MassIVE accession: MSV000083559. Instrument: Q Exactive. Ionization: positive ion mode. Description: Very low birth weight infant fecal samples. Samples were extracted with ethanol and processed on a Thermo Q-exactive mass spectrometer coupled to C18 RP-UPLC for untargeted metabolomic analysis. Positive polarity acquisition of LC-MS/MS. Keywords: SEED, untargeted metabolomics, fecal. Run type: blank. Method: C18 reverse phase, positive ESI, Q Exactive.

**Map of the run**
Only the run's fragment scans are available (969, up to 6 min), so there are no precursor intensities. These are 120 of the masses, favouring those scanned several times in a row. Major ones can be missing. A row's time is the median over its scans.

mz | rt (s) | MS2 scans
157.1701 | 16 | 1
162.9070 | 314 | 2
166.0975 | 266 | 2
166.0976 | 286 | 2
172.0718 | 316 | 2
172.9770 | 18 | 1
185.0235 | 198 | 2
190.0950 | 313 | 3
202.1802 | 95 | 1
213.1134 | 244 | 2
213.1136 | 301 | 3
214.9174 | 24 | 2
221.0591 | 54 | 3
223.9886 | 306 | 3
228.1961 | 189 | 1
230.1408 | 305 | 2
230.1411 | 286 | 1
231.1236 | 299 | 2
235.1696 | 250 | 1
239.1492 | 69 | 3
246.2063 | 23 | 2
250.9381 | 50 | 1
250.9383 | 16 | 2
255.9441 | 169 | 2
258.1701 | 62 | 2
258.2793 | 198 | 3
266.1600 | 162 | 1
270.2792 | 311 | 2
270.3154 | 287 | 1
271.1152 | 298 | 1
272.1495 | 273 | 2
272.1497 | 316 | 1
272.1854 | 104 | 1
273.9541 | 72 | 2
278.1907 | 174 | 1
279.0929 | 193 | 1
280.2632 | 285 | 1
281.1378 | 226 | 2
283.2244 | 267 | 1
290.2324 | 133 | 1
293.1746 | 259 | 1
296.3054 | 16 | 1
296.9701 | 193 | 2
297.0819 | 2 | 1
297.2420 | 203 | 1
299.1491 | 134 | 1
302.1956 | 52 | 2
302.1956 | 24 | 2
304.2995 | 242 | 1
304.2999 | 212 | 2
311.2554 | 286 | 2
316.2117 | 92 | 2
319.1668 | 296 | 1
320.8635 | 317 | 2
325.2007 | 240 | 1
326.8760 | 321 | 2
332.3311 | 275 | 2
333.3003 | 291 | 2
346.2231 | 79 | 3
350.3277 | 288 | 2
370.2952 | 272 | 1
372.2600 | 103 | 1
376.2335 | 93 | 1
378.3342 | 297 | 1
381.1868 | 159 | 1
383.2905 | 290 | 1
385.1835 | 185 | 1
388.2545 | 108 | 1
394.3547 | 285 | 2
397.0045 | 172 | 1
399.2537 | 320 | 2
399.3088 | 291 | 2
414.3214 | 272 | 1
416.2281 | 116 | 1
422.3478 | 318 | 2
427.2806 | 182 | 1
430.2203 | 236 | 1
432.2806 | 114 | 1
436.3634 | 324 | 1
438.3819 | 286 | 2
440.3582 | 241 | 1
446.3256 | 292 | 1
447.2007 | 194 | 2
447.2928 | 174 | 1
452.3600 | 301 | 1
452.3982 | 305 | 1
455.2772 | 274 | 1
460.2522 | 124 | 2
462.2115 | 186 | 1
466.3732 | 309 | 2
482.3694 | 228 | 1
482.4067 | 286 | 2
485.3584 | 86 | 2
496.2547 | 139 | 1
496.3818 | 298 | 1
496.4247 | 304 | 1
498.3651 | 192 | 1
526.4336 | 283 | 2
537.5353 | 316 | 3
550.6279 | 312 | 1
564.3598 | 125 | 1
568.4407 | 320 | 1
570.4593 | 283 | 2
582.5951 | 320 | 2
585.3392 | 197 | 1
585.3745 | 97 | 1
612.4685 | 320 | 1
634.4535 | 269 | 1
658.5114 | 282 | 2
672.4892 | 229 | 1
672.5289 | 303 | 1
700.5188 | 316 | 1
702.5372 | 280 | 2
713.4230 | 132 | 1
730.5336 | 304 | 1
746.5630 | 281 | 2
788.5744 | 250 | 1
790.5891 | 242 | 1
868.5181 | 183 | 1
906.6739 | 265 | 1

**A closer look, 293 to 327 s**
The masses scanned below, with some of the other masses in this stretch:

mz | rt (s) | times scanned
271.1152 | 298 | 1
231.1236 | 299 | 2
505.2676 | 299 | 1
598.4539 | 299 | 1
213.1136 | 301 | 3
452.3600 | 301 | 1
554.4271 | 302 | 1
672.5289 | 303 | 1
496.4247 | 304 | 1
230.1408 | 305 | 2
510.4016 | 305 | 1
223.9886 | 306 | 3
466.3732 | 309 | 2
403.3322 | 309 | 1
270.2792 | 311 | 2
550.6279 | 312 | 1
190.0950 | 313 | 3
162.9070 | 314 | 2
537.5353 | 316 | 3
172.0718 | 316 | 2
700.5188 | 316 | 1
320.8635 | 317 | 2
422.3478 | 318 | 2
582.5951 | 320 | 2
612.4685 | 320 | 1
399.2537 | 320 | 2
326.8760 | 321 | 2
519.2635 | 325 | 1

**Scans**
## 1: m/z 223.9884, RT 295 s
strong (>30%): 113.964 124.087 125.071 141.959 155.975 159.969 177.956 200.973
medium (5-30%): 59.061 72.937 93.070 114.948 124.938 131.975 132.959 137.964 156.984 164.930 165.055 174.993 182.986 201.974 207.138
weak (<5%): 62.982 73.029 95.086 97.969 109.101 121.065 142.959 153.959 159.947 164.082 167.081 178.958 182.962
Reads as inorganic or metal-containing ion. Estimated probability 0.80.

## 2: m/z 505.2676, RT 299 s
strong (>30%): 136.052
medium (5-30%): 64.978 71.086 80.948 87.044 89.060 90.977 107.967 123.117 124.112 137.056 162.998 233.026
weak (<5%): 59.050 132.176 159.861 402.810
By mass alone: 124.112 C8H14N+, 123.117 C9H15+, 89.060 C4H9O2+, 87.044 C4H7O2+, 71.086 C5H11+. Formula candidates: C23H42N2O8P+, score 0.35. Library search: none.

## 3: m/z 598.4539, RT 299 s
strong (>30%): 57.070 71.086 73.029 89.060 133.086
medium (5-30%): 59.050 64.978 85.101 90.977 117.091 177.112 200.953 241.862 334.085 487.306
Likely formula C30H60O10 ([M+NH4]+, ion C30H64NO10+). Estimated probability 0.96. Likely class: Carboxylic acids and derivatives.
Annotated peaks:
  m/z 57.070 C4H9+
  m/z 59.050 C3H7O+
  m/z 71.086 C5H11+
  m/z 73.029 C3H5O2+
  m/z 85.101 C6H13+
  m/z 89.060 C4H9O2+
  m/z 117.091 C6H13O2+
  m/z 133.086 C6H13O3+
  m/z 177.112 C8H17O4+
Candidates for C30H60O10 [M+NH4]+, with the chance of each:
  CCCCCCCCCCCCCOCCOCCOCCOCCOCCOCCOCCOCCOC=O (in silico) (0.18)
  CCCCCCCCCCCCCOCCOCCOCCOCCOCCOCCOCCOCCC(=O)O (0.04)
  none of these (0.78)

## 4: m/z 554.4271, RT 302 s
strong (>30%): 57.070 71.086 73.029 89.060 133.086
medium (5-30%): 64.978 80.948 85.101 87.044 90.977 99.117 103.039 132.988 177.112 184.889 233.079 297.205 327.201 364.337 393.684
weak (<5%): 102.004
Likely formula C28H56O9 ([M+NH4]+, ion C28H60NO9+). Estimated probability 0.98.
Annotated peaks:
  m/z 57.070 C4H9+
  m/z 71.086 C5H11+
  m/z 73.029 C3H5O2+
  m/z 85.101 C6H13+
  m/z 87.044 C4H7O2+
  m/z 89.060 C4H9O2+
  m/z 99.117 C7H15+
  m/z 103.039 C4H7O3+
  m/z 133.086 C6H13O3+
  m/z 177.112 C8H17O4+
  m/z 297.205 C17H29O4+
  m/z 327.201 C14H31O8+
Candidates for C28H56O9 [M+NH4]+, with the chance of each:
  CCCCCCCCCCCCCC(=O)OCCOCCOCCOCCOCCOCCOCCO (0.25)
  none of these (0.75)

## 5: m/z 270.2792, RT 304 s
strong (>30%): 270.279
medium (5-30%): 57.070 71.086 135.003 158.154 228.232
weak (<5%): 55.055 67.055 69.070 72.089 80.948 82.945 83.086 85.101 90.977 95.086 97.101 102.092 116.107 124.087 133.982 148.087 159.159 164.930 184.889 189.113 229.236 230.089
Likely formula C17H35NO ([M+H]+, ion C17H36NO+). Estimated probability 0.94.
Annotated peaks:
  m/z 57.070 C4H9+
  m/z 69.070 C5H9+
  m/z 71.086 C5H11+
  m/z 85.101 C6H13+
  m/z 95.086 C7H11+
  m/z 97.101 C7H13+
  m/z 102.092 C5H12NO+
  m/z 158.154 C9H20NO+
  m/z 228.232 C14H30NO+ (loss of C3H6)
  m/z 270.279 precursor

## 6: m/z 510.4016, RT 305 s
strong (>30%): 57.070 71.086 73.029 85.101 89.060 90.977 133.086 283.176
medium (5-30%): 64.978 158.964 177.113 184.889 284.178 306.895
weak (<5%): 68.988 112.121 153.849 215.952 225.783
Likely formula C26H52O8 ([M+NH4]+, ion C26H56NO8+). Estimated probability 0.97. Likely class: Carboxylic acids and derivatives.
Annotated peaks:
  m/z 57.070 C4H9+
  m/z 71.086 C5H11+
  m/z 73.029 C3H5O2+
  m/z 85.101 C6H13+
  m/z 89.060 C4H9O2+
  m/z 133.086 C6H13O3+
  m/z 177.113 C8H17O4+
  m/z 283.176 C12H27O7+
Candidates for C26H52O8 [M+NH4]+, with the chance of each:
  CCCCCCCCCCCCCOCCOCCOCCOCCOCCOCCOC=O (in silico) (0.05)
  CCCCCCCCCCCCCC(=O)OCCOCCOCCOCCOCCOCCO (0.05)
  none of these (0.90)

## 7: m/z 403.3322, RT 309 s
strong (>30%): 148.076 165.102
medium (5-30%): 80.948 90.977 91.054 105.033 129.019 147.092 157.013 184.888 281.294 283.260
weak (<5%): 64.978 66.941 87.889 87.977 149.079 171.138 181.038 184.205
Likely formula C25H42N2O2 ([M+H]+, ion C25H43N2O2+). Estimated probability 0.95. Likely class: Benzene and substituted derivatives.
Annotated peaks:
  m/z 91.054 C7H7+
  m/z 105.033 C7H5O+
  m/z 147.092 C9H11N2+
  m/z 148.076 C9H10NO+
  m/z 165.102 C9H13N2O+
  m/z 171.138 C10H19O2+
  m/z 184.205 C12H26N+
  m/z 281.294 C18H37N2+

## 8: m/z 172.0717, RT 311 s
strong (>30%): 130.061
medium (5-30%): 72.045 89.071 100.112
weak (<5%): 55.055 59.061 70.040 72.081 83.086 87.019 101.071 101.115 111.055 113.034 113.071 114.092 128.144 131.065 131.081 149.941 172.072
Likely formula C6H9N3O3 ([M+H]+, ion C6H10N3O3+). Estimated probability 0.92.
Annotated peaks:
  m/z 72.045 C3H6NO+
  m/z 89.071 C3H9N2O+ (loss of C3HNO2)
  m/z 130.061 C4H8N3O2+ (loss of C2H2O)
  m/z 172.072 precursor

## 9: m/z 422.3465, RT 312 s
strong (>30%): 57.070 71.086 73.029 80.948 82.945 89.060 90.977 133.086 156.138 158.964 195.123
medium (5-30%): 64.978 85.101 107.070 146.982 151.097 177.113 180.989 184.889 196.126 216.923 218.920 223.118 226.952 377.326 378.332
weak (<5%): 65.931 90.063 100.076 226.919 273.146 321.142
Composition C22H48NO6+; not identified further. Estimated probability 0.93. Likely class: Carboxylic acids and derivatives.
Annotated peaks:
  m/z 57.070 C4H9+
  m/z 71.086 C5H11+
  m/z 73.029 C3H5O2+
  m/z 85.101 C6H13+
  m/z 107.070 C4H11O3+
  m/z 151.097 C6H15O4+
  m/z 156.138 C9H18NO+
  m/z 195.123 C8H19O5+
  m/z 223.118 C9H19O6+
  m/z 377.326 C21H45O5+ (loss of CH3NO)

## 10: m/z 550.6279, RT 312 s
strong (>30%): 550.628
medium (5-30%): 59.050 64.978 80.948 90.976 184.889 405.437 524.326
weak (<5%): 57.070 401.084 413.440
Ion formula probably C38H80N+.

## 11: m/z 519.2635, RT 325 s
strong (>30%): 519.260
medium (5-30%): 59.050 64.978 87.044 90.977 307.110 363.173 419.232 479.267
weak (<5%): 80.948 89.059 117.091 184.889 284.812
By mass alone: 89.059 C4H9O2+, 87.044 C4H7O2+, 59.050 C3H7O+. Commonly read as 89.059 (polyethylene glycol unit), though other structures fit. No confident formula. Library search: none.

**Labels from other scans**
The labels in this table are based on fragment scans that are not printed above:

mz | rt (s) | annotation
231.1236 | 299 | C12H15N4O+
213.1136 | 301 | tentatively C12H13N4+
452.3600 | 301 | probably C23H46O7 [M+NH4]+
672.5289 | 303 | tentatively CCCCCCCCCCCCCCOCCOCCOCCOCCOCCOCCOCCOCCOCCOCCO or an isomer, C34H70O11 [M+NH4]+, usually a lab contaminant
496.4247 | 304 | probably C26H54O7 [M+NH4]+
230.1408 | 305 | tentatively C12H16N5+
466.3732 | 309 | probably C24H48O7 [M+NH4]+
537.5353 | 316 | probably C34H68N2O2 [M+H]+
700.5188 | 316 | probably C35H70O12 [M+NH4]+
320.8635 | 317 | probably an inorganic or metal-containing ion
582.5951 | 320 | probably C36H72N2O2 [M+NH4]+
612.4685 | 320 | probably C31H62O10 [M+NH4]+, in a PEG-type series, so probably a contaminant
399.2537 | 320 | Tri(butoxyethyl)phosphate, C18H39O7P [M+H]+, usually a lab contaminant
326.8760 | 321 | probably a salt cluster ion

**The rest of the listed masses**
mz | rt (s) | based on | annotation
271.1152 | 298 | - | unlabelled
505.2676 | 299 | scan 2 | unlabelled
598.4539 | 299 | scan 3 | probably C30H60O10 [M+NH4]+
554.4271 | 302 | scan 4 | probably C28H56O9 [M+NH4]+
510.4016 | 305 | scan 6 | probably C26H52O8 [M+NH4]+
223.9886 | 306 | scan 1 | probably an inorganic or metal-containing ion
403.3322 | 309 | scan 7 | probably C25H42N2O2 [M+H]+
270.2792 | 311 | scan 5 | probably C17H35NO [M+H]+
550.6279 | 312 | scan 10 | tentatively C38H80N+
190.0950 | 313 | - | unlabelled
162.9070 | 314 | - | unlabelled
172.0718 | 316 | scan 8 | probably C6H9N3O3 [M+H]+
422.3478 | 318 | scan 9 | C22H48NO6+
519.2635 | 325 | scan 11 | unlabelled